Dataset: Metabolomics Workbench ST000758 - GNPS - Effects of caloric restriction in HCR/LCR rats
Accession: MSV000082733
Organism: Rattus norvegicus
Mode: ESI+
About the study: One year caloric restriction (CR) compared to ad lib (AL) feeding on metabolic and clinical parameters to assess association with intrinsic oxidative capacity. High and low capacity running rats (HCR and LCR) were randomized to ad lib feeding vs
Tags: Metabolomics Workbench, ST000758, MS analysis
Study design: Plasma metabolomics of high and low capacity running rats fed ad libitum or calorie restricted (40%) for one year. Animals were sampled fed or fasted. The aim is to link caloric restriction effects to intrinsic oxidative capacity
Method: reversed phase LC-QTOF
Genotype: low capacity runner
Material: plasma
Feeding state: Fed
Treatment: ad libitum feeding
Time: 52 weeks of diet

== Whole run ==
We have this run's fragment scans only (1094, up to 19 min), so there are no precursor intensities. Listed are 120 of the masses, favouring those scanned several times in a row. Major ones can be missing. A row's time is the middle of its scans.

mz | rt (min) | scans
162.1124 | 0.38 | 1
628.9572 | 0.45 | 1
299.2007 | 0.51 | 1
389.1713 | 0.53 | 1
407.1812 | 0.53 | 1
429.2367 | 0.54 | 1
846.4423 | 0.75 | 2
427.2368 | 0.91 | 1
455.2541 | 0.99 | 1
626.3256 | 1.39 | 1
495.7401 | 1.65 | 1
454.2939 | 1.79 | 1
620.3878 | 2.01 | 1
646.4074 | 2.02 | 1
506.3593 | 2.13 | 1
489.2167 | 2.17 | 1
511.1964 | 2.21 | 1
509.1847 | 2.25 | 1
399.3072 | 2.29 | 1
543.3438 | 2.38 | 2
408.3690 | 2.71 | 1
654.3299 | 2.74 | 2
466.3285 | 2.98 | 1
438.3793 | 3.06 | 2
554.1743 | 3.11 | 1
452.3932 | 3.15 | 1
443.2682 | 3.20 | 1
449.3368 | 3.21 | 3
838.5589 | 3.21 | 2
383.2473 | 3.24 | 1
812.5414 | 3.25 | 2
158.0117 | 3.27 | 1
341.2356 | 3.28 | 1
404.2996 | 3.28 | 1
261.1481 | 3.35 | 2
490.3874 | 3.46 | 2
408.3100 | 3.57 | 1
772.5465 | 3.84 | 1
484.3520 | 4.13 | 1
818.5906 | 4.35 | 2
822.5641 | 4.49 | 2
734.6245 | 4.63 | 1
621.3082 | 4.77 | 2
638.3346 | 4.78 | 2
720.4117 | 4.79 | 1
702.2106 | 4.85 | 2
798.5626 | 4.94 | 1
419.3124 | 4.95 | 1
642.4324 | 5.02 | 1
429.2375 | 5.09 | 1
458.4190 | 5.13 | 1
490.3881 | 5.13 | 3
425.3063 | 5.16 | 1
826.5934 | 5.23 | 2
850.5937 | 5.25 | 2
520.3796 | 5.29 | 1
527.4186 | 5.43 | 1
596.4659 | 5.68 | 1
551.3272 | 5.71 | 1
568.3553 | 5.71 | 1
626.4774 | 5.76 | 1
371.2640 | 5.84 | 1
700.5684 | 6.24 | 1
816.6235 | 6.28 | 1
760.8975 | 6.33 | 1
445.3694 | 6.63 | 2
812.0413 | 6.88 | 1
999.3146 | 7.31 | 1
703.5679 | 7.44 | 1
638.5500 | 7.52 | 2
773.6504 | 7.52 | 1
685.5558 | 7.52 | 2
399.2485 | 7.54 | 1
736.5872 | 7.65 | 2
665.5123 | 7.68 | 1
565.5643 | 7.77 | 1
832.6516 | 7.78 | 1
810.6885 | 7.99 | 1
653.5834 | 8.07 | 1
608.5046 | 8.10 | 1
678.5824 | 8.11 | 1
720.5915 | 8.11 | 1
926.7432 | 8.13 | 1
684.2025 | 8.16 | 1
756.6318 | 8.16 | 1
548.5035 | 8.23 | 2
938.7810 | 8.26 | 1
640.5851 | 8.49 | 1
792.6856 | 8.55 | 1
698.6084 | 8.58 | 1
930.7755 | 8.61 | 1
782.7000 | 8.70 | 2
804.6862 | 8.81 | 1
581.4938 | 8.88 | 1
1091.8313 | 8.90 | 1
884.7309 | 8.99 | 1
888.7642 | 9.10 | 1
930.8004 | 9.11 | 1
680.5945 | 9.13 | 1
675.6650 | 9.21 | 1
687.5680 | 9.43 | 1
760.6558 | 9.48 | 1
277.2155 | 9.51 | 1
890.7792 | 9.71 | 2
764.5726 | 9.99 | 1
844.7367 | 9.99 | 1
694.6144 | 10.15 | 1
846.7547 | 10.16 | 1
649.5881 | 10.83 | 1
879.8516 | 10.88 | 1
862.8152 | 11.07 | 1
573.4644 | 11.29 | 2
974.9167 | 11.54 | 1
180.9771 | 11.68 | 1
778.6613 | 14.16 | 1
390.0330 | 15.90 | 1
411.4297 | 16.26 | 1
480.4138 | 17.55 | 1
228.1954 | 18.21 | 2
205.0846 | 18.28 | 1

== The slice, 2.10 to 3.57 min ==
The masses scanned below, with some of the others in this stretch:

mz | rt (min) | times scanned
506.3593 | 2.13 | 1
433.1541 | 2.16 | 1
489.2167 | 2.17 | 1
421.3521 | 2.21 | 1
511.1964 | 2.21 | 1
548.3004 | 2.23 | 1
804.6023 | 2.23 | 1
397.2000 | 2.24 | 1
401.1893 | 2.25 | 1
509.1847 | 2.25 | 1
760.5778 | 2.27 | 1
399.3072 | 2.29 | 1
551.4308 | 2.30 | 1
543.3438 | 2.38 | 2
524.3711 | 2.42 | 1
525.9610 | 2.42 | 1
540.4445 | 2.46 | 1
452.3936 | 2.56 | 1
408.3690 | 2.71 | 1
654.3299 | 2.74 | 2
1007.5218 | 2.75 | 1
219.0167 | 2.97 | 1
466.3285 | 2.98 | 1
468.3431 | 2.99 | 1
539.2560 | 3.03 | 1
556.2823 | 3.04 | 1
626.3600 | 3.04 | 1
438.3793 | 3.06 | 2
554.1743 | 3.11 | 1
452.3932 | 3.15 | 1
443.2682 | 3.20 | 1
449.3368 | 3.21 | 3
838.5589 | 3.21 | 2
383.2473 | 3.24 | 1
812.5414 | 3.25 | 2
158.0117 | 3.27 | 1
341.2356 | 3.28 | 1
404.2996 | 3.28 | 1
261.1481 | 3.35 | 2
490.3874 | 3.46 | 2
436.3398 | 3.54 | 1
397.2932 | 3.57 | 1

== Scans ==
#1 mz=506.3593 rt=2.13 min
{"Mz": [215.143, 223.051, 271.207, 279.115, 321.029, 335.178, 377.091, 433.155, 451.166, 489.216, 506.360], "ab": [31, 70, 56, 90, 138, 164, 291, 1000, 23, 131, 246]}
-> Best ion formula, uncertain: C26H53NO6P+. Much of the strong signal is not assigned to this ion.

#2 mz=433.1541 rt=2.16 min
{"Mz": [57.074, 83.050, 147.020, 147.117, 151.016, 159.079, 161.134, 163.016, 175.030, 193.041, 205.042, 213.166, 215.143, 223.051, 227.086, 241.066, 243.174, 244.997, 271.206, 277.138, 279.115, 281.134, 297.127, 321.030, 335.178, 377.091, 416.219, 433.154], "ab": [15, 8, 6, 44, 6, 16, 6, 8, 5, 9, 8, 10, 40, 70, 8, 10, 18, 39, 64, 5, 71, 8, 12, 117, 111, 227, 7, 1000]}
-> Tentative formulas, best first: C24H27NaO4P+, score 0.10. Losses from the precursor: C4H8 to 377.091, H3PO4 to 335.178. Low-mass fragments fit 147.117 C11H15+.

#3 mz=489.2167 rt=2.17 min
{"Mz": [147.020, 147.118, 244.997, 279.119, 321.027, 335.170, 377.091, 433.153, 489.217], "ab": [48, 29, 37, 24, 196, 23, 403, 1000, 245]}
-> Best ion formula, uncertain: C23H39O7P2+. Another ion of the same compound would help confirm this.
Fragment ions:
- 489.217: C23H39O7P2+ (precursor)
- 433.153: C19H31O7P2+ (loss of C4H8)
- 377.091: C15H23O7P2+
- 147.020: C5H8O3P+

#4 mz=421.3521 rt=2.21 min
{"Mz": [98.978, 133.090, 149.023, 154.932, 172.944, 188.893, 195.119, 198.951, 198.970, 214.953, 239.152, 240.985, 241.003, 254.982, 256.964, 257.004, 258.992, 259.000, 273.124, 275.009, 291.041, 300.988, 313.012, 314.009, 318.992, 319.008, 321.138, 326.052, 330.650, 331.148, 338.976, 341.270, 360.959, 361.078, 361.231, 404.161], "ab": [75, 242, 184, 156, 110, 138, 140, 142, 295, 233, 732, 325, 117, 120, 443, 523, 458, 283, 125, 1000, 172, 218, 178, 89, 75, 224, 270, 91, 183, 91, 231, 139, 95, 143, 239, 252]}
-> Best ion formula, uncertain: C23H49O6+. A better scan would help confirm this. Much of the strong signal is not assigned to this ion.

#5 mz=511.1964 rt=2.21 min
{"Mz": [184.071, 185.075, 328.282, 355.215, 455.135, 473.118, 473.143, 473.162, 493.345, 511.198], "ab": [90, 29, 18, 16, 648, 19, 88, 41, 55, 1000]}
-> Best ion formula, uncertain: C23H38NaO7P2+. Another ion of the same compound would help confirm this.
Fragment ions:
- 511.198: C23H38NaO7P2+ (precursor)
- 455.135: C19H30NaO7P2+ (loss of C4H8)

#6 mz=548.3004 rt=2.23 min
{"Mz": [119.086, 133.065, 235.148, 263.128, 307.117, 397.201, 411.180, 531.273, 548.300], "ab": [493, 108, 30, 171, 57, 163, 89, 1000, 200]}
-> Likely formula C33H38O6 ([M+NH4]+, ion C33H42NO6+).
Fragment ions:
- 548.300: C33H42NO6+ (precursor)
- 531.273: C33H39O6+ (loss of NH3)
- 411.180: C24H27O6+
- 397.201: C24H29O5+
- 307.117: C16H19O6+
- 263.128: C15H19O4+
- 133.065: C9H9O+
- 119.086: C9H11+

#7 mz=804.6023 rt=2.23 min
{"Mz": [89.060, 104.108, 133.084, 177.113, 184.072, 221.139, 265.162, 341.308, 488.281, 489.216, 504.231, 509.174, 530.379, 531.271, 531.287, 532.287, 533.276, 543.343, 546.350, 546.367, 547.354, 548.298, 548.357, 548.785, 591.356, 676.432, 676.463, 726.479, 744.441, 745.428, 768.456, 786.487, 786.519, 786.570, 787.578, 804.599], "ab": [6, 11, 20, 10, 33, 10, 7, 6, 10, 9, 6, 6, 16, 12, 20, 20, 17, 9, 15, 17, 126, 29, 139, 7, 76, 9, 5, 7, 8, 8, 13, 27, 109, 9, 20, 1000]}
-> Losses from the precursor: NH3 to 787.578. Low-mass fragments fit 104.108 C5H14NO+.

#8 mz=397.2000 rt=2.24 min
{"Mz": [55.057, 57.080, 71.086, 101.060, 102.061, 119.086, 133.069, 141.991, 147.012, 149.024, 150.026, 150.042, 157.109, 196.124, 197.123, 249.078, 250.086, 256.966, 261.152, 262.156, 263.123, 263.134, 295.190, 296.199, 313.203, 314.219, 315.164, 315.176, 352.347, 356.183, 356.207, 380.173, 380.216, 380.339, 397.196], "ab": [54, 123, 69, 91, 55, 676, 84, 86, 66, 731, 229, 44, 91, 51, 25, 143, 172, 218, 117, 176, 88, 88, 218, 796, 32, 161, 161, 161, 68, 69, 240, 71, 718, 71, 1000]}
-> Low-mass fragments fit 119.086 C9H11+, 101.060 C5H9O2+, 71.086 C5H11+.

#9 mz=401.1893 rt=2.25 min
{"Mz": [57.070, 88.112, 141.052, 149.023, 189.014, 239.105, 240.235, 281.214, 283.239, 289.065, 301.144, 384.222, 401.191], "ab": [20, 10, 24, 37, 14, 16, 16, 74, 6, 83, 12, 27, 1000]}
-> Low-mass fragments fit 88.112 C5H14N+, 57.070 C4H9+.

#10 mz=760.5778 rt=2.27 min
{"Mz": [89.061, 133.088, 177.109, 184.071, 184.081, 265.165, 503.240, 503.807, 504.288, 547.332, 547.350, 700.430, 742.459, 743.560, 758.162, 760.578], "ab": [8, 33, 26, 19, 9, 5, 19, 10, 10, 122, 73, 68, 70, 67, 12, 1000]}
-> Best ion formula, uncertain: C38H82NO13+.

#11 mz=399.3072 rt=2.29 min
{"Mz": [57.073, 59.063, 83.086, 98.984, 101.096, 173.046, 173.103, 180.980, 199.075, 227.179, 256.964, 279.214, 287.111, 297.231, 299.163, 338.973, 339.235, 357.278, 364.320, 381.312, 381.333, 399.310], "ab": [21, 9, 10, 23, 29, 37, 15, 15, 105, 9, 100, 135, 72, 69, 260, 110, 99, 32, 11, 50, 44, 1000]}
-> The ion is C21H44NaO5+. Another ion of the same compound would help confirm this.

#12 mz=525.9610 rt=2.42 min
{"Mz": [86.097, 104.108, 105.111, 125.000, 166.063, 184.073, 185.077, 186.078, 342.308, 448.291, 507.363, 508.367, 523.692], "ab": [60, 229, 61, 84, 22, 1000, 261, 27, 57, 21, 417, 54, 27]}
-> Low-mass fragments fit 104.108 C5H14NO+, 86.097 C5H12N+.

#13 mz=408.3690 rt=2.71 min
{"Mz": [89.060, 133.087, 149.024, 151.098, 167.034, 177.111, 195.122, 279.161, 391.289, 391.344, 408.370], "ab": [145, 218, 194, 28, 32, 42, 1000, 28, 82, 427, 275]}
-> Likely formula C22H46O5 ([M+NH4]+, ion C22H50NO5+). Class: Organooxygen compounds.
Fragment ions:
- 408.370: C22H50NO5+ (precursor)
- 391.344: C22H47O5+ (loss of NH3)
- 195.122: C8H19O5+
Ranked candidates for C22H46O5 [M+NH4]+:
- 2-[2-[2-(2-tetradecoxyethoxy)ethoxy]ethoxy]ethanol, CCCCCCCCCCCCCCOCCOCCOCCOCCO, p=0.50
- not listed, p=0.50

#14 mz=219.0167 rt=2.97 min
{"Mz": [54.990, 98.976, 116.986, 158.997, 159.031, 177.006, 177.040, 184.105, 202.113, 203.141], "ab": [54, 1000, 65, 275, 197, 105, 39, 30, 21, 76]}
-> Likely metal adduct ion.

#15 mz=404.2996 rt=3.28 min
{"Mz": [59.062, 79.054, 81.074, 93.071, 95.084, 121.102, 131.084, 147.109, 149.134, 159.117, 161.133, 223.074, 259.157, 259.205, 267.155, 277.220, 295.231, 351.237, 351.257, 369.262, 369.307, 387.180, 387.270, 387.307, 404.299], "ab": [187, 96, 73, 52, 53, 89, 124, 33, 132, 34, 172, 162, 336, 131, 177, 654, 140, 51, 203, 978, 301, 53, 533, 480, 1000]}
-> Losses from the precursor: H2O + NH3 to 369.262. Low-mass fragments fit 161.133 C12H17+, 149.134 C11H17+, 121.102 C9H13+, 93.071 C7H9+, 79.054 C6H7+.

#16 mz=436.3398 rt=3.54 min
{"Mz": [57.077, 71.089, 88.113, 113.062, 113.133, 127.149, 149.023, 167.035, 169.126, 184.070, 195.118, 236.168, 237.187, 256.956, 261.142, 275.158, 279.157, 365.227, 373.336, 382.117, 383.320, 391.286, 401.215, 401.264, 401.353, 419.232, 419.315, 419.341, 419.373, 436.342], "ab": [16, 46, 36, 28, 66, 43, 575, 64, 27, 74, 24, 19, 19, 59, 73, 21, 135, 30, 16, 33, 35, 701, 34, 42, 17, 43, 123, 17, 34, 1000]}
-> Likely formula C26H42O4 ([M+NH4]+, ion C26H46NO4+). Class: Benzene and substituted derivatives.
Fragment ions:
- 436.342: C26H46NO4+ (precursor)
- 419.315: C26H43O4+ (loss of NH3)
- 391.286: C24H39O4+ (loss of C2H7N)
- 167.035: C8H7O4+
- 149.023: C8H5O3+
- 127.149: C9H19+
- 113.133: C8H17+

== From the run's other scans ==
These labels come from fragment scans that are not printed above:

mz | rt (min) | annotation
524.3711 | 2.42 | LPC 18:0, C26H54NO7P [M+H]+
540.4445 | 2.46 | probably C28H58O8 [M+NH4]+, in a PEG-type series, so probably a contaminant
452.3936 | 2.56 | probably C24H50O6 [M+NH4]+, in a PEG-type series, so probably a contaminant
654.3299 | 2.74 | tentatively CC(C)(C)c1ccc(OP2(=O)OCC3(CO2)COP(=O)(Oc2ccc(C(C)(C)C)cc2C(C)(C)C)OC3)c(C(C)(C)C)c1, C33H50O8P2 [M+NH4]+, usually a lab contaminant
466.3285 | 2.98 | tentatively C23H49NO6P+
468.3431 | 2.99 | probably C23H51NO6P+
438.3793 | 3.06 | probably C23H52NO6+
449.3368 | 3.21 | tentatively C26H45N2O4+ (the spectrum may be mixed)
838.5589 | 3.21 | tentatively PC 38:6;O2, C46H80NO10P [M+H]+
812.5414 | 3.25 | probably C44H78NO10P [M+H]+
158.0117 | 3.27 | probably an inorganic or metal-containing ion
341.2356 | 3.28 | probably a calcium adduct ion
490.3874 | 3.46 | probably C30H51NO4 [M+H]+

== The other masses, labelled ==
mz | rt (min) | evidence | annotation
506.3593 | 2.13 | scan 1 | tentatively C26H53NO6P+ (the spectrum may be mixed)
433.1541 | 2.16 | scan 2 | unassigned
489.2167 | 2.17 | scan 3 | tentatively C23H39O7P2+
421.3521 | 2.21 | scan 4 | tentatively C23H49O6+ (the spectrum may be mixed)
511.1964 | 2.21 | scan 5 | tentatively C23H38NaO7P2+
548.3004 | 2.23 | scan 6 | probably C33H38O6 [M+NH4]+
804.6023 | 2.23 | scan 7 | unassigned
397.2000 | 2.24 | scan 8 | unassigned
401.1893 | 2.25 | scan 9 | unassigned
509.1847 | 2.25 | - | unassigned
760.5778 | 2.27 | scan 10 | tentatively C38H82NO13+
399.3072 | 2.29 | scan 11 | probably C21H44NaO5+
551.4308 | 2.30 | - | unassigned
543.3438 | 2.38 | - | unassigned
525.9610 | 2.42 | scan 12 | unassigned
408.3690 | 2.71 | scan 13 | probably C22H46O5 [M+NH4]+, in a PEG-type series, so probably a contaminant
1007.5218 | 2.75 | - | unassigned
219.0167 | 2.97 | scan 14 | probably a metal adduct ion
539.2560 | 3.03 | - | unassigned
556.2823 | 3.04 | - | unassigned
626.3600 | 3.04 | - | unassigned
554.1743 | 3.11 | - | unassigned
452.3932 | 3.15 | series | likely an ethoxylated polymer, in a series with steps of C2H4O
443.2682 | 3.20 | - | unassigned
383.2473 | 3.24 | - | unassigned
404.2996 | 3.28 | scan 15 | unassigned
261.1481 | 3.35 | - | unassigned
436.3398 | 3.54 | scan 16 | probably C26H42O4 [M+NH4]+
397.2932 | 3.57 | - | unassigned